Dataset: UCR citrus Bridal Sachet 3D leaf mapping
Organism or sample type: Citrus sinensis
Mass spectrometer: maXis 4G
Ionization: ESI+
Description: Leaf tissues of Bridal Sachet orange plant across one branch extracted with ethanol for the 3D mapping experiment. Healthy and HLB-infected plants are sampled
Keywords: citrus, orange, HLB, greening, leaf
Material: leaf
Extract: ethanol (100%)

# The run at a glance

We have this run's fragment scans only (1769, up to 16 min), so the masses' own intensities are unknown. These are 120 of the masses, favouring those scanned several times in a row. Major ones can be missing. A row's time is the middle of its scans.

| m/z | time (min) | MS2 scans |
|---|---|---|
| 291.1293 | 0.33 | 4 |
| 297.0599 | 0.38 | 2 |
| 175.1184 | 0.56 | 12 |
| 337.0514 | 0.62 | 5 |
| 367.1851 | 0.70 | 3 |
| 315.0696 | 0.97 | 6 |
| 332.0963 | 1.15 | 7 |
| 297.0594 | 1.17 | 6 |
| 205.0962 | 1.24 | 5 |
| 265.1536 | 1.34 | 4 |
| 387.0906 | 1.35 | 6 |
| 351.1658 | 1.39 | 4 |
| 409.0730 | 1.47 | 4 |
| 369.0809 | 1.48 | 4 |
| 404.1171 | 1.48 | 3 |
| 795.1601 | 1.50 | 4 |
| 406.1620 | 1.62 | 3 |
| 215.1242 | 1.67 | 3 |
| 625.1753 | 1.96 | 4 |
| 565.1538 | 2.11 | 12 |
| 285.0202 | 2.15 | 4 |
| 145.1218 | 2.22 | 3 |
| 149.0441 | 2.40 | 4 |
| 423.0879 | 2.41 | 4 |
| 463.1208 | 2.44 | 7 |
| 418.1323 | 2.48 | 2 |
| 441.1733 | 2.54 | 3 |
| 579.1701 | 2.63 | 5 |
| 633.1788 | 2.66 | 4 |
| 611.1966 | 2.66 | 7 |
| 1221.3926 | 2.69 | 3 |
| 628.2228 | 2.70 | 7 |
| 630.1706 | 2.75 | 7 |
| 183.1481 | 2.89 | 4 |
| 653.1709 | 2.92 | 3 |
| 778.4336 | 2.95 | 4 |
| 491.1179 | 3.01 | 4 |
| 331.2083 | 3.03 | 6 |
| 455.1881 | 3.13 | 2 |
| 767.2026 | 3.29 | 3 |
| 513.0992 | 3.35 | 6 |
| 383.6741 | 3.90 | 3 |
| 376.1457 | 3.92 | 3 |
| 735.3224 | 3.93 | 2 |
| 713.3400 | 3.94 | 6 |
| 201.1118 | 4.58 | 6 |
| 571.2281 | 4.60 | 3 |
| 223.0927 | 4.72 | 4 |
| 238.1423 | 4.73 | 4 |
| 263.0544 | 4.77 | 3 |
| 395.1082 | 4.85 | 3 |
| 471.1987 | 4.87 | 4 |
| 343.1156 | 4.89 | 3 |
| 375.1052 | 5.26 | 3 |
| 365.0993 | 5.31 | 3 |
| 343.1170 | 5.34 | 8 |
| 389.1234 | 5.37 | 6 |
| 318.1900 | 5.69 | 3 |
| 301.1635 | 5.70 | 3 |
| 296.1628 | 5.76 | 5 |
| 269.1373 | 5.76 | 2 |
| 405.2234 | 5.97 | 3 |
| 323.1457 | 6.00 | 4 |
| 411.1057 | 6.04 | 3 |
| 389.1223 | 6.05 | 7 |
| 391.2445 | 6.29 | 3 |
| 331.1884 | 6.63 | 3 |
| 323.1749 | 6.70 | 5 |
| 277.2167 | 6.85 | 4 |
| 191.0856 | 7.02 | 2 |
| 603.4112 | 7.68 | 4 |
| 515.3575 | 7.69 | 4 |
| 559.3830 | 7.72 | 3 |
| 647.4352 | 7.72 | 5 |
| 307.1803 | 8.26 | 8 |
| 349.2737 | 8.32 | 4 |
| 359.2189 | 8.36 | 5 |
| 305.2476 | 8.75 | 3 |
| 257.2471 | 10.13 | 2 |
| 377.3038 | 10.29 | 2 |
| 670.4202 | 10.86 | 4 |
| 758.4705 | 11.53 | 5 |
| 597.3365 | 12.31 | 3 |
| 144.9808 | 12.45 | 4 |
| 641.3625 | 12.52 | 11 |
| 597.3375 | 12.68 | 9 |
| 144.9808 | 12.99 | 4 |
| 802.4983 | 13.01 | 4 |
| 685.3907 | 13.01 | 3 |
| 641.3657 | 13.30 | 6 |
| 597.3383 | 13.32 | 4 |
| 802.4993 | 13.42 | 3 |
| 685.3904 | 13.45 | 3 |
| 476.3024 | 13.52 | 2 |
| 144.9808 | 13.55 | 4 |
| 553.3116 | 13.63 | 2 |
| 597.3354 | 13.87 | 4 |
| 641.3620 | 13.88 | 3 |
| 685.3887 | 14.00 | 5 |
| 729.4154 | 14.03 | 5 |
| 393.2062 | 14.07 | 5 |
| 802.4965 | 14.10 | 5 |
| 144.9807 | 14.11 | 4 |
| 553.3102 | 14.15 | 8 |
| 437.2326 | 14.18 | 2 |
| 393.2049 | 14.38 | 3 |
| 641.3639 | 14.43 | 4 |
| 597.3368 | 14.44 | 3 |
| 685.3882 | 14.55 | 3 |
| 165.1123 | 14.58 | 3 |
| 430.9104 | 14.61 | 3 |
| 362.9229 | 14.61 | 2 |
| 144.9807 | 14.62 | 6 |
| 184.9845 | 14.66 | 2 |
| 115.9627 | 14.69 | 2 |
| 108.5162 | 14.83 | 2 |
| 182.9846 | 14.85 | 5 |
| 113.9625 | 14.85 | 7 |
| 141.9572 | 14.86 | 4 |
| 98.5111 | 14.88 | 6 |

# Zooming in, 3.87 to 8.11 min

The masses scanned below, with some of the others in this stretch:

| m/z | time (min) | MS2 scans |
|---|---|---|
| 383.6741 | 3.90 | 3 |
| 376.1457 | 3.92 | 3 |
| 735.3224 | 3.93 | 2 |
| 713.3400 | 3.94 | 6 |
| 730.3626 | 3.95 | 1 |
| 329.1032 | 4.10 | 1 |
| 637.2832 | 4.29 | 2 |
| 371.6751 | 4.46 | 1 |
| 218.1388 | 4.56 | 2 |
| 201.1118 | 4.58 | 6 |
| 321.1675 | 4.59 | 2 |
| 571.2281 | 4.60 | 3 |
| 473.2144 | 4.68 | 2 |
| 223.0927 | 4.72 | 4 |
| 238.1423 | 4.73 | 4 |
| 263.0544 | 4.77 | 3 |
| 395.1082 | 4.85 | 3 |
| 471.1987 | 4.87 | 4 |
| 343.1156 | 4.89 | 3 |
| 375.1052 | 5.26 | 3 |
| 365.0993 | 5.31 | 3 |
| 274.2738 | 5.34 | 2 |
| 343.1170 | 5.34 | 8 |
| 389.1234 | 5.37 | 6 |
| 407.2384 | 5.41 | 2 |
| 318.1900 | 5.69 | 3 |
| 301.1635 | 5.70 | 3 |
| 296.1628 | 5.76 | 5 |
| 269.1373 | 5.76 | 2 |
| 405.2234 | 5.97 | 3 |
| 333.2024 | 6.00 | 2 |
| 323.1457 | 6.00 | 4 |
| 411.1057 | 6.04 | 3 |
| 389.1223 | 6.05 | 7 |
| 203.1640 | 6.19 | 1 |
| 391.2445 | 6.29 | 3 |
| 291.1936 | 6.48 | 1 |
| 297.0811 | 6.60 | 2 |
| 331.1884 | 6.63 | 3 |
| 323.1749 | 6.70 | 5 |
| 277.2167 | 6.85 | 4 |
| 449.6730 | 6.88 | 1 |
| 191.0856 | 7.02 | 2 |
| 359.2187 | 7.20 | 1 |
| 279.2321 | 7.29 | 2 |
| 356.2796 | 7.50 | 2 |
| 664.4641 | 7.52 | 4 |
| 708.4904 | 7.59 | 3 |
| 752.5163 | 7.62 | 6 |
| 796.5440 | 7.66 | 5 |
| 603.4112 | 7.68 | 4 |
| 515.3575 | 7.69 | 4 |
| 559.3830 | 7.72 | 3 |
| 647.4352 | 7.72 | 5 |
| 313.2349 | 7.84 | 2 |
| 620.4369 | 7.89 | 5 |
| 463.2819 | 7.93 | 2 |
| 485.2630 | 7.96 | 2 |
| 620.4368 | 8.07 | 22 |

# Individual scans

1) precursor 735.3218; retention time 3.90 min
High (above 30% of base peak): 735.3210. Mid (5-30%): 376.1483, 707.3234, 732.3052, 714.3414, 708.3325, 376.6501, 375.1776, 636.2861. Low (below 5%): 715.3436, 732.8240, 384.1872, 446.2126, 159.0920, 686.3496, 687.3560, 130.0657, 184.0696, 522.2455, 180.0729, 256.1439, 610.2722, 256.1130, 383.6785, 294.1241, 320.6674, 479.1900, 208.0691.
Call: Tentatively Citrusin II, CC1NC(=O)C2CCCN2C(=O)CNC(=O)CNC(=O)C(Cc2c[nH]c3ccccc23)NC(=O)C(Cc2ccccc2)NC(=O)C2CCCN2C1=O or a related isomer (C37H44N8O7, [M+Na]+). This scan alone may not settle the call. (p = 0.51).
Peaks: m/z 130.0657 C9H8N+; m/z 159.0920 C10H11N2+; m/z 256.1439 C15H18N3O+; m/z 707.3234 C36H44N8NaO6+ (CO lost); m/z 735.3210 C37H44N8NaO7+ (precursor)

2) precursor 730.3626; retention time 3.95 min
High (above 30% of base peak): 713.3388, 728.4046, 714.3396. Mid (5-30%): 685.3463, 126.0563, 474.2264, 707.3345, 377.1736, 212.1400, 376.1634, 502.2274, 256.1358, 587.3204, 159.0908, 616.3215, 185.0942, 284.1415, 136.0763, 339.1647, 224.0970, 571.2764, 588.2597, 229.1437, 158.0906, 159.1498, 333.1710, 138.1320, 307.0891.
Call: Comes out with scan 1, and together they fit one molecule, C37H44N8O7, as [M+Na]+ there and [M+NH4]+ here. That would make the ion C37H48N9O7+.
Peaks: m/z 136.0763 C8H10NO+; m/z 159.0908 C10H11N2+; m/z 159.1498 C8H19N2O+; m/z 224.0970 C5H14N5O5+; m/z 685.3463 C36H45N8O6+ (CH3NO lost); m/z 713.3388 C37H45N8O7+ (NH3 lost)

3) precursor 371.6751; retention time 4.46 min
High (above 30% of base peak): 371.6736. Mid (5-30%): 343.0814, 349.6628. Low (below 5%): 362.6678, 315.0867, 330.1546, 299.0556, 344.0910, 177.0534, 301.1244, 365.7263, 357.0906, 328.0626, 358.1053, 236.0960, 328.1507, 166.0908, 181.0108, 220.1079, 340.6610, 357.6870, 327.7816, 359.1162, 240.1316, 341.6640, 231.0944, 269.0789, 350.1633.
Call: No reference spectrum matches. Formula: undetermined. Mass differences fit CH2O to 341.6640.

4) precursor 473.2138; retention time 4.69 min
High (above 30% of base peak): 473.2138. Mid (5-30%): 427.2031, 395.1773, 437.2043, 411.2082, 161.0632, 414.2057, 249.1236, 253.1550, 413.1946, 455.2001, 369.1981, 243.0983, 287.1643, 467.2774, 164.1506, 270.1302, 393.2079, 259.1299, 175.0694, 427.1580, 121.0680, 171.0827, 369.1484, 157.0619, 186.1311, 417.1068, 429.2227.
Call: Ion formula probably C24H34NaO8+.

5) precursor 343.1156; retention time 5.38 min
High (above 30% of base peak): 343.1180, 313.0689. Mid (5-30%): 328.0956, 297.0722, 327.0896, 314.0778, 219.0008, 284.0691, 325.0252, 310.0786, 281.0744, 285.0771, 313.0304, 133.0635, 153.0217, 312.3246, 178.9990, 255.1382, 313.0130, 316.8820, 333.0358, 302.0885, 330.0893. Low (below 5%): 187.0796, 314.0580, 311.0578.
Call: Likely formula C19H18O6 ([M+H]+, ion C19H19O6+). (p = 0.91). Likely class: Flavonoids.
Peaks: m/z 133.0635 C9H9O+; m/z 255.1382 C17H19O2+ (C2O4 lost); m/z 285.0771 C16H13O5+ (C3H6O lost); m/z 297.0722 C17H13O5+ (C2H6O lost); m/z 313.0689 C17H13O6+ (C2H6 lost); m/z 343.1180 C19H19O6+ (precursor)

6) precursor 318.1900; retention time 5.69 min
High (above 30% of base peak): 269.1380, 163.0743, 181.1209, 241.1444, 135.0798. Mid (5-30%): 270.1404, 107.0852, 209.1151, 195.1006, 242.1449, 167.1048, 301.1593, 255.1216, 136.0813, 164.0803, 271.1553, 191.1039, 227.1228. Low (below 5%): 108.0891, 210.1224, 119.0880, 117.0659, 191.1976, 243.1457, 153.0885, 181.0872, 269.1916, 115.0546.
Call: Likely formula C15H24O6 ([M+NH4]+, ion C15H28NO6+). (p = 0.95).
Peaks: m/z 107.0852 C8H11+; m/z 135.0798 C9H11O+; m/z 163.0743 C10H11O2+; m/z 167.1048 C10H15O2+; m/z 181.1209 C11H17O2+; m/z 209.1151 C12H17O3+; m/z 241.1444 C13H21O4+ (C2H7NO2 lost); m/z 255.1216 C13H19O5+; m/z 269.1380 C14H21O5+; m/z 271.1553 C14H23O5+ (CH5NO lost)

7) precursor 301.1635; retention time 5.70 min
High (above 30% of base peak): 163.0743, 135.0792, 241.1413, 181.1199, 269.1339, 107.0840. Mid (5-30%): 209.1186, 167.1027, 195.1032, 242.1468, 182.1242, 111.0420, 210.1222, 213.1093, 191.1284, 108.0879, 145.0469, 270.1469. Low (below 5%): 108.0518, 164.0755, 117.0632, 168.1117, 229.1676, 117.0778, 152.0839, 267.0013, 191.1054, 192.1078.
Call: Elutes with scan 6, and the two masses fit one molecule, C15H24O6, as [M+NH4]+ there and [M+H]+ here. That would make the ion C15H25O6+.
Peaks: m/z 107.0840 C8H11+; m/z 135.0792 C9H11O+; m/z 163.0743 C10H11O2+; m/z 181.1199 C11H17O2+; m/z 191.1284 C9H19O4+; m/z 213.1093 C11H17O4+ (C4H8O2 lost); m/z 241.1413 C13H21O4+ (C2H4O2 lost)

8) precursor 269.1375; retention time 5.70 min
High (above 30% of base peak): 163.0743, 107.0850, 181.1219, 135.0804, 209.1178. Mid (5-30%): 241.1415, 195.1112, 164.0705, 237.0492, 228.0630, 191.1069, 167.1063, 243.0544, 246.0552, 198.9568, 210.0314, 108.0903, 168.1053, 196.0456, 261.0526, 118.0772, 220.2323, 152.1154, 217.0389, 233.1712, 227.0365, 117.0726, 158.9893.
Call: Composition C14H21O5+; not identified further. (p = 1.00).
Peaks: m/z 107.0850 C8H11+; m/z 135.0804 C9H11O+; m/z 163.0743 C10H11O2+; m/z 167.1063 C10H15O2+; m/z 181.1219 C11H17O2+ (C3H4O3 lost); m/z 191.1069 C12H15O2+ (C2H6O3 lost); m/z 209.1178 C12H17O3+ (C2H4O2 lost); m/z 241.1415 C13H21O4+ (CO lost)

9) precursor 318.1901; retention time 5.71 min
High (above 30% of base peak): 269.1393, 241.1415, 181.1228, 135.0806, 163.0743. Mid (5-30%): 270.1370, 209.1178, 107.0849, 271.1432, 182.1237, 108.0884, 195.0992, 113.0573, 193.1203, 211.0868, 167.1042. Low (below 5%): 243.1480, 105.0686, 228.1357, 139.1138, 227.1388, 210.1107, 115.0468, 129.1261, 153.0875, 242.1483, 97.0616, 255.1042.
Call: Likely formula C15H24O6 ([M+NH4]+, ion C15H28NO6+). (p = 0.93).
Peaks: m/z 105.0686 C8H9+; m/z 107.0849 C8H11+; m/z 129.1261 C8H17O+; m/z 135.0806 C9H11O+; m/z 163.0743 C10H11O2+; m/z 181.1228 C11H17O2+; m/z 193.1203 C12H17O2+; m/z 209.1178 C12H17O3+; m/z 228.1357 C15H18NO+; m/z 241.1415 C13H21O4+ (C2H7NO2 lost); m/z 269.1393 C14H21O5+

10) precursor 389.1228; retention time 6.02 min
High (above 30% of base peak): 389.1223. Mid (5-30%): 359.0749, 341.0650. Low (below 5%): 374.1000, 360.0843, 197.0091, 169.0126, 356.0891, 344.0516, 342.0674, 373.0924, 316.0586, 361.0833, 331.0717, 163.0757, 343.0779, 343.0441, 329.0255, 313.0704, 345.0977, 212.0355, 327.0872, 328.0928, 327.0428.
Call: Putatively 5-Demethylnobiletin (C20H20O8, [M+H]+): COc1ccc(-c2cc(=O)c3c(O)c(OC)c(OC)c(OC)c3o2)cc1OC.
Peaks: m/z 163.0757 C10H11O2+; m/z 169.0126 C7H5O5+; m/z 197.0091 C8H5O6+; m/z 313.0704 C17H13O6+ (C3H8O2 lost); m/z 327.0872 C18H15O6+ (C2H6O2 lost); m/z 341.0650 C18H13O7+; m/z 343.0779 C18H15O7+ (C2H6O lost); m/z 345.0977 C18H17O7+ (C2H4O lost); m/z 359.0749 C18H15O8+ (C2H6 lost); m/z 373.0924 C19H17O8+ (CH4 lost); m/z 389.1223 C20H21O8+ (precursor)

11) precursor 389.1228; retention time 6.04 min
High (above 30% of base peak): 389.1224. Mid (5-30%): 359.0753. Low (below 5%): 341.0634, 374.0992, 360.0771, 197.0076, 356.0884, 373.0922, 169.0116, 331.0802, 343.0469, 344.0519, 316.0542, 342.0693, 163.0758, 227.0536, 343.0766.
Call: [M+H]+ of 5-Demethylnobiletin (C20H20O8); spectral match. COc1ccc(-c2cc(=O)c3c(O)c(OC)c(OC)c(OC)c3o2)cc1OC.
Peaks: m/z 163.0758 C10H11O2+; m/z 169.0116 C7H5O5+; m/z 197.0076 C8H5O6+; m/z 227.0536 C10H11O6+; m/z 331.0802 C17H15O7+ (C3H6O lost); m/z 341.0634 C18H13O7+; m/z 343.0766 C18H15O7+ (C2H6O lost); m/z 359.0753 C18H15O8+ (C2H6 lost); m/z 373.0922 C19H17O8+ (CH4 lost); m/z 389.1224 C20H21O8+ (precursor)

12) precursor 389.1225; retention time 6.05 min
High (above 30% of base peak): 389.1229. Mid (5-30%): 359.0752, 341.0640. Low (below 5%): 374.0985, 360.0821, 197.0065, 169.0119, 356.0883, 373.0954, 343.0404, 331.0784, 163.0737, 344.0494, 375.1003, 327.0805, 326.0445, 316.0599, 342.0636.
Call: C20H20O8, seen as [M+H]+. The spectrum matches 5-Demethylnobiletin, COc1ccc(-c2cc(=O)c3c(O)c(OC)c(OC)c(OC)c3o2)cc1OC (MSI level 2).
Peaks: m/z 163.0737 C10H11O2+; m/z 169.0119 C7H5O5+; m/z 197.0065 C8H5O6+; m/z 331.0784 C17H15O7+ (C3H6O lost); m/z 341.0640 C18H13O7+; m/z 359.0752 C18H15O8+ (C2H6 lost); m/z 389.1229 C20H21O8+ (precursor)

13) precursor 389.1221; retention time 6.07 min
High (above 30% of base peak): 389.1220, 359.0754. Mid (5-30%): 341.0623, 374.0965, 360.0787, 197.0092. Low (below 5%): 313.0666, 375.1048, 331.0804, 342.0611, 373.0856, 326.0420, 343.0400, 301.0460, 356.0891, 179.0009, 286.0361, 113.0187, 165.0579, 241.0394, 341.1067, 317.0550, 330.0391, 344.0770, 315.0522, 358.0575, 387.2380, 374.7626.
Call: [M+H]+ of C20H20O8. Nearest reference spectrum 5-Demethylnobiletin, COc1ccc(-c2cc(=O)c3c(O)c(OC)c(OC)c(OC)c3o2)cc1OC; the fit is partial, so an isomer is as likely. The isomer 3'-Demethylnobiletin (COc1ccc(-c2cc(=O)c3c(OC)c(OC)c(OC)c(OC)c3o2)cc1O) fits about as well. Compound class: Phenylpropanoids and polyketides > Flavonoids.
Peaks: m/z 197.0092 C8H5O6+; m/z 313.0666 C17H13O6+ (C3H8O2 lost); m/z 331.0804 C17H15O7+ (C3H6O lost); m/z 341.0623 C18H13O7+; m/z 359.0754 C18H15O8+ (C2H6 lost); m/z 389.1220 C20H21O8+ (precursor)

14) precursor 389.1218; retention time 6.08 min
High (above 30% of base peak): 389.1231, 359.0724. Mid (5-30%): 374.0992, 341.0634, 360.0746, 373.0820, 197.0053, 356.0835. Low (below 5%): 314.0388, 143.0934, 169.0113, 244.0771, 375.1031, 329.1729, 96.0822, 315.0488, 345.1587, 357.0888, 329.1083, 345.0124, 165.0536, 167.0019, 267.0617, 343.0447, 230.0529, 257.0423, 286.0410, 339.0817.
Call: [M+H]+ of C20H20O8: 5-Demethylnobiletin, COc1ccc(-c2cc(=O)c3c(O)c(OC)c(OC)c(OC)c3o2)cc1OC, or an isomer much like it. (p = 0.94). Likely class: Flavonoids.
Peaks: m/z 169.0113 C7H5O5+; m/z 341.0634 C18H13O7+; m/z 359.0724 C18H15O8+ (C2H6 lost); m/z 389.1231 C20H21O8+ (precursor)
Candidates for C20H20O8 [M+H]+, with the chance of each: 0.41 5-Demethylnobiletin, COc1ccc(-c2cc(=O)c3c(O)c(OC)c(OC)c(OC)c3o2)cc1OC; 0.07 UNII-8YB4C23QVN, COc1ccc(-c2cc(=O)c3c(OC)c(OC)c(O)c(OC)c3o2)cc1OC; 0.52 something else

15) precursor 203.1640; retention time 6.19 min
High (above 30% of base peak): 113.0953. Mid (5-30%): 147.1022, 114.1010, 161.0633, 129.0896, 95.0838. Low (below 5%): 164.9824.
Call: Ion formula probably C11H23O3+. (p = 0.83).
Peaks: m/z 95.0838 C7H11+; m/z 113.0953 C7H13O+ (C4H10O2 lost); m/z 129.0896 C7H13O2+ (C4H10O lost); m/z 147.1022 C7H15O3+ (C4H8 lost)

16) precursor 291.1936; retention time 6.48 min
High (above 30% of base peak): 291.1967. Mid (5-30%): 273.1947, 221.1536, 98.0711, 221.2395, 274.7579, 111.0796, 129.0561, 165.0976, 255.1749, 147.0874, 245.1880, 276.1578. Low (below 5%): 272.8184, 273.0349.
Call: Ion formula probably C18H27O3+. This scan alone may not settle the call.

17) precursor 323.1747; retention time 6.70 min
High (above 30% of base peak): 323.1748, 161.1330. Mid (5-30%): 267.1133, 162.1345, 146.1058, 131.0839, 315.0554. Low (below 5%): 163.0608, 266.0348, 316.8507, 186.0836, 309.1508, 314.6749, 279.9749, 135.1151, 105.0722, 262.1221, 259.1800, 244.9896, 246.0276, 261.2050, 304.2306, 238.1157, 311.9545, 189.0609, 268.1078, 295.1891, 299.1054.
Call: Likely formula C20H22N2O2 ([M+H]+, ion C20H23N2O2+). (p = 0.91).
Peaks: m/z 131.0839 C10H11+; m/z 135.1151 C10H15+; m/z 161.1330 C12H17+; m/z 262.1221 C18H16NO+ (C2H7NO lost); m/z 267.1133 C16H15N2O2+ (C4H8 lost); m/z 323.1748 C20H23N2O2+ (precursor)
Candidates for C20H22N2O2 [M+H]+, with the chance of each: 0.10 4-[2-(4-tert-butylphenyl)ethoxy]-1H-quinazolin-2-one, CC(C)(C)c1ccc(CCOc2nc(=O)[nH]c3ccccc23)cc1; 0.05 CC(C)(C)c1ccc(CCOc2ncnc3cc(O)ccc23)cc1 (in silico); 0.03 CC(C)(C)c1ccc(CCn2c(=O)[nH]c3ccccc3c2=O)cc1 (in silico); 0.82 something else

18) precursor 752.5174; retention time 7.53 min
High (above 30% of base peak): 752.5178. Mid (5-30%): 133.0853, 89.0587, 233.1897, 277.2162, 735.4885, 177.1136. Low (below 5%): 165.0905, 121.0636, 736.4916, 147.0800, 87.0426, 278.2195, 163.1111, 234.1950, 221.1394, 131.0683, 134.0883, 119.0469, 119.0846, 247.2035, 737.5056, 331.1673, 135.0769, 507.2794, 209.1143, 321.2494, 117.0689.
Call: Composition C38H74NO13+; not identified further. (p = 0.99).
Peaks: m/z 87.0426 C4H7O2+; m/z 89.0587 C4H9O2+; m/z 117.0689 C9H9+; m/z 119.0846 C9H11+; m/z 121.0636 C8H9O+; m/z 131.0683 C6H11O3+; m/z 133.0853 C6H13O3+; m/z 147.0800 C10H11O+; m/z 163.1111 C11H15O+; m/z 165.0905 C10H13O2+; m/z 233.1897 C16H25O+; m/z 247.2035 C17H27O+; m/z 277.2162 C18H29O2+; m/z 331.1673 C23H23O2+; m/z 507.2794 C24H43O11+; m/z 735.4885 C38H71O13+ (NH3 lost); m/z 752.5178 C38H74NO13+ (precursor)

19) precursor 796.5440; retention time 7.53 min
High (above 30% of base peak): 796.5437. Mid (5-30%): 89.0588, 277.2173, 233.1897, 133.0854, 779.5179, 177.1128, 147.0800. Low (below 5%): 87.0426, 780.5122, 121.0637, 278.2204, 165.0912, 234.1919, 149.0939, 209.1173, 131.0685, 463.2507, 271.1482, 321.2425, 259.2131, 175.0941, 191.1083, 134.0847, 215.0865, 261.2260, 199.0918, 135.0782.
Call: Composition C40H78NO14+; not identified further. (p = 0.96).
Peaks: m/z 87.0426 C4H7O2+; m/z 89.0588 C4H9O2+; m/z 121.0637 C8H9O+; m/z 131.0685 C6H11O3+; m/z 133.0854 C6H13O3+; m/z 147.0800 C10H11O+; m/z 165.0912 C10H13O2+; m/z 175.0941 C8H15O4+; m/z 177.1128 C8H17O4+; m/z 209.1173 C12H17O3+; m/z 215.0865 C17H11+; m/z 233.1897 C16H25O+; m/z 271.1482 C21H19+; m/z 277.2173 C18H29O2+; m/z 321.2425 C20H33O3+; m/z 463.2507 C22H39O10+; m/z 779.5179 C40H75O14+ (NH3 lost); m/z 780.5122 C39H74NO14+ (CH4 lost); m/z 796.5437 C40H78NO14+ (precursor)

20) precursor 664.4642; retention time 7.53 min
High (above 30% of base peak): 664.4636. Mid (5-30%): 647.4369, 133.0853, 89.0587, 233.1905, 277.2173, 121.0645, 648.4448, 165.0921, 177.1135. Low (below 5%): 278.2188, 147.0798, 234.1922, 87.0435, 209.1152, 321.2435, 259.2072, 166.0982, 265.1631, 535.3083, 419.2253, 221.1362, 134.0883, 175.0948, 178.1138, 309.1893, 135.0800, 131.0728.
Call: Composition C34H66NO11+; not identified further. (p = 0.99). Likely class: Benzene and substituted derivatives.
Peaks: m/z 87.0435 C4H7O2+; m/z 89.0587 C4H9O2+; m/z 121.0645 C8H9O+; m/z 133.0853 C6H13O3+; m/z 135.0800 C9H11O+; m/z 147.0798 C10H11O+; m/z 175.0948 C8H15O4+; m/z 209.1152 C12H17O3+; m/z 221.1362 C10H21O5+; m/z 233.1905 C16H25O+; m/z 265.1631 C12H25O6+; m/z 277.2173 C18H29O2+; m/z 309.1893 C14H29O7+; m/z 419.2253 C20H35O9+; m/z 535.3083 C26H47O11+; m/z 647.4369 C34H63O11+ (NH3 lost); m/z 664.4636 C34H66NO11+ (precursor)

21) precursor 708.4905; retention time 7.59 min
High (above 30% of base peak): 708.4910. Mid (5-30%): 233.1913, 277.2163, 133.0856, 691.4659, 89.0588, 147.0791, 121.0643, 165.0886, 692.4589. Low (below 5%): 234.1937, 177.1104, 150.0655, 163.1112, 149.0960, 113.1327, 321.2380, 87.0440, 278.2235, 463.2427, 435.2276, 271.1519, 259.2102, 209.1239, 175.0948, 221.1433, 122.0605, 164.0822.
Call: Composition C36H70NO12+; not identified further. (p = 0.98).
Peaks: m/z 87.0440 C4H7O2+; m/z 89.0588 C4H9O2+; m/z 113.1327 C8H17+; m/z 121.0643 C8H9O+; m/z 133.0856 C6H13O3+; m/z 147.0791 C10H11O+; m/z 149.0960 C10H13O+; m/z 163.1112 C11H15O+; m/z 175.0948 C8H15O4+; m/z 177.1104 C8H17O4+; m/z 233.1913 C16H25O+; m/z 271.1519 C14H23O5+; m/z 277.2163 C18H29O2+; m/z 691.4659 C36H67O12+ (NH3 lost); m/z 692.4589 C35H66NO12+ (CH4 lost); m/z 708.4910 C36H70NO12+ (precursor)

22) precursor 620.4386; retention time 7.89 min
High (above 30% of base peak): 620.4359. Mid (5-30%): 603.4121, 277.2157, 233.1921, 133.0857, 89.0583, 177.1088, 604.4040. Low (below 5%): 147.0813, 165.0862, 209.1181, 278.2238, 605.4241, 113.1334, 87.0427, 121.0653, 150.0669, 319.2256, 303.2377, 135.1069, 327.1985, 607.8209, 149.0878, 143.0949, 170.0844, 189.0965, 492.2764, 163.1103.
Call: Composition C32H62NO10+; not identified further. (p = 0.99). Likely class: Benzene and substituted derivatives.
Peaks: m/z 87.0427 C4H7O2+; m/z 89.0583 C4H9O2+; m/z 113.1334 C8H17+; m/z 121.0653 C8H9O+; m/z 133.0857 C6H13O3+; m/z 147.0813 C10H11O+; m/z 163.1103 C11H15O+; m/z 209.1181 C12H17O3+; m/z 277.2157 C18H29O2+; m/z 319.2256 C20H31O3+; m/z 327.1985 C14H31O8+; m/z 492.2764 C23H42NO10+; m/z 603.4121 C32H59O10+ (NH3 lost); m/z 604.4040 C31H58NO10+ (CH4 lost); m/z 620.4359 C32H62NO10+ (precursor)

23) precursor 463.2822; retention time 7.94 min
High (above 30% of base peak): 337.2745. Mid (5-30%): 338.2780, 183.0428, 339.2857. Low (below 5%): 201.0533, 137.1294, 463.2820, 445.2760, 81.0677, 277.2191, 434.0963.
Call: Likely formula C23H43O7P ([M+H]+, ion C23H44O7P+). (p = 0.94). Likely class: Glycerophospholipids.
Peaks: m/z 337.2745 C21H37O3+; m/z 339.2857 C21H39O3+; m/z 463.2820 C23H44O7P+ (precursor)
Candidates for C23H43O7P [M+H]+, with the chance of each: 0.50 CCCCCC=CCC=CCCCCCCCC(=O)OCC(O)COP(=O)(O)OCC; 0.04 CCCCCC=CCC=CCCCCCCCC(=O)OCC(O)COP(=O)(OC)OC (in silico); 0.03 CCCCCC=CCC=CCCCCCCCC(=O)OC(CO)COP(=O)(O)OCC (in silico); 0.43 something else

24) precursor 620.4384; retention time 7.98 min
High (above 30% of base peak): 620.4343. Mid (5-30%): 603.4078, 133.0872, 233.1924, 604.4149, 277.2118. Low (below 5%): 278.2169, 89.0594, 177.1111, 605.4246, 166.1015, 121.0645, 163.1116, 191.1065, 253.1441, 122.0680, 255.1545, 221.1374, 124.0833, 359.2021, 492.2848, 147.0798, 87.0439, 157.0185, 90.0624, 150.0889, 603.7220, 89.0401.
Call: Composition C32H62NO10+; not identified further. (p = 0.99). Likely class: Benzene and substituted derivatives.
Peaks: m/z 87.0439 C4H7O2+; m/z 89.0594 C4H9O2+; m/z 121.0645 C8H9O+; m/z 147.0798 C10H11O+; m/z 163.1116 C11H15O+; m/z 177.1111 C8H17O4+; m/z 191.1065 C12H15O2+; m/z 221.1374 C10H21O5+; m/z 253.1441 C14H21O4+; m/z 359.2021 C18H31O7+; m/z 603.4078 C32H59O10+ (NH3 lost); m/z 620.4343 C32H62NO10+ (precursor)

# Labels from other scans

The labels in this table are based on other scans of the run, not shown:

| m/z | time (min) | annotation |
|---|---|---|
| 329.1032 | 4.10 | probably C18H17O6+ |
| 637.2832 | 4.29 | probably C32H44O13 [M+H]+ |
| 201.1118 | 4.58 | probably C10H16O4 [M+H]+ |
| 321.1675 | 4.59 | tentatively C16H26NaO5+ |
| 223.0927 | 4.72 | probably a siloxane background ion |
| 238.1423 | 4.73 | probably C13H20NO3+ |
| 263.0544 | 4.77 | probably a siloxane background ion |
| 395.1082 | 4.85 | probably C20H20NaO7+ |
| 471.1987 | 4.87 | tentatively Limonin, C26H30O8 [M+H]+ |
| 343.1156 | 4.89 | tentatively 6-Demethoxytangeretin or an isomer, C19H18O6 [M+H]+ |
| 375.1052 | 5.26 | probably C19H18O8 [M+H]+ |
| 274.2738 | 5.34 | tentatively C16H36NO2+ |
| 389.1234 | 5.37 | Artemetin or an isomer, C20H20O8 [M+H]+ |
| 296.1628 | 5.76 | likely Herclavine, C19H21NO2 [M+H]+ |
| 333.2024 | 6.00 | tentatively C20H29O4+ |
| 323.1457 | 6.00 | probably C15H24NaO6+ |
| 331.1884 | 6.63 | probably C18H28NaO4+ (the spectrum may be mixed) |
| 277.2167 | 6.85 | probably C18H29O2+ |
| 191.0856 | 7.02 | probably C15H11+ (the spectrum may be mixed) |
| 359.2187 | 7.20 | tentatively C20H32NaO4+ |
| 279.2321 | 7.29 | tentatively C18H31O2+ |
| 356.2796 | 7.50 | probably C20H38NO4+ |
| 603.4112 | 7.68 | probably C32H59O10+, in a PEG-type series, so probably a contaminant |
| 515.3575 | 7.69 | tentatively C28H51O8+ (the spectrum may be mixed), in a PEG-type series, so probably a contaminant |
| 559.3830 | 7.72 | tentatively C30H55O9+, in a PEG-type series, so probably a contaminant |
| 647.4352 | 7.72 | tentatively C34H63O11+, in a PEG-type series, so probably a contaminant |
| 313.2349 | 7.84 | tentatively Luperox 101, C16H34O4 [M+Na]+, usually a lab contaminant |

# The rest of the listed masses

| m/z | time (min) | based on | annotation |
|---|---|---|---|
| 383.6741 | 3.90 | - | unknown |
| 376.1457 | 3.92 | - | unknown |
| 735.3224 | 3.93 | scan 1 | tentatively Citrusin II or an isomer, C37H44N8O7 [M+Na]+ |
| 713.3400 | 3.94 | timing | probably [M+H]+ of the molecule that gives 735.3224 (tentatively Citrusin II or an isomer) |
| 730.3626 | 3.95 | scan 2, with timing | probably [M+NH4]+ of the molecule that gives 735.3224 (tentatively Citrusin II or an isomer) |
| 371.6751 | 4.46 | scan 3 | unknown |
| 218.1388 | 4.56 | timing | probably [M+NH4]+ of the molecule that gives 201.1118 (C10H16O4) |
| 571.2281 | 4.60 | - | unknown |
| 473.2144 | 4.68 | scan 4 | tentatively C24H34NaO8+ |
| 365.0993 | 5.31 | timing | probably [M+Na]+ of the molecule that gives 343.1170 (C19H18O6) |
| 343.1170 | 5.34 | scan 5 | probably C19H18O6 [M+H]+ |
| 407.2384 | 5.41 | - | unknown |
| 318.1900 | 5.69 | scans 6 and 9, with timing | probably [M+NH4]+ of the molecule that gives 301.1635 (C15H24O6) |
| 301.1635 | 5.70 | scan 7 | probably C15H24O6 [M+H]+ |
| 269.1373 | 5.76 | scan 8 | C14H21O5+ |
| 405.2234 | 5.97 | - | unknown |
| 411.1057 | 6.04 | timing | probably [M+Na]+ of the molecule that gives 389.1223 (putatively 5-Demethylnobiletin) |
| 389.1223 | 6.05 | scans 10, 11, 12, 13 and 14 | putatively 5-Demethylnobiletin, C20H20O8 [M+H]+ |
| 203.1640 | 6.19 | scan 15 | tentatively C11H23O3+ |
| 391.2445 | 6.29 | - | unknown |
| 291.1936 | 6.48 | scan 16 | tentatively C18H27O3+ |
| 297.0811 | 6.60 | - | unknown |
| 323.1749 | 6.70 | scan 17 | probably C20H22N2O2 [M+H]+ |
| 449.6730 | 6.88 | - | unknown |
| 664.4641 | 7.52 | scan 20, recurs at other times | C34H66NO11+ (perhaps background, or a peak's tail) |
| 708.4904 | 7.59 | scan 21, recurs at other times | C36H70NO12+ (perhaps background, or a peak's tail) |
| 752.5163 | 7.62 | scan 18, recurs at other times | C38H74NO13+ (perhaps background, or a peak's tail) |
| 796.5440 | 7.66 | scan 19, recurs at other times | C40H78NO14+ (perhaps background, or a peak's tail) |
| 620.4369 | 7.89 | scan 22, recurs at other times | C32H62NO10+ (perhaps background, or a peak's tail) |
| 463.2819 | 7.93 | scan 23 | probably C23H43O7P [M+H]+ |
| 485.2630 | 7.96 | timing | probably [M+Na]+ of the molecule that gives 463.2819 (C23H43O7P) |
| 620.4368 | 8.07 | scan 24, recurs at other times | C32H62NO10+ (perhaps background, or a peak's tail) |

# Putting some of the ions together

- At 3.93 min, 3 masses probably come from one molecule, tentatively Citrusin II or an isomer (C37H44N8O7): 735.3224 [M+Na]+, 713.3400 [M+H]+ and 730.3626 [M+NH4]+.
- At 4.58 min, 2 masses probably come from one molecule, C10H16O4: 201.1118 [M+H]+ and 218.1388 [M+NH4]+.
- At 5.34 min, 2 masses probably come from one molecule, C19H18O6: 343.1170 [M+H]+ and 365.0993 [M+Na]+.
- At 5.70 min, 2 masses probably come from one molecule, C15H24O6: 301.1635 [M+H]+ and 318.1900 [M+NH4]+.
- At 6.05 min, 2 masses probably come from one molecule, putatively 5-Demethylnobiletin (C20H20O8): 389.1223 [M+H]+ and 411.1057 [M+Na]+.
- At 7.93 min, 2 masses probably come from one molecule, C23H43O7P: 463.2819 [M+H]+ and 485.2630 [M+Na]+.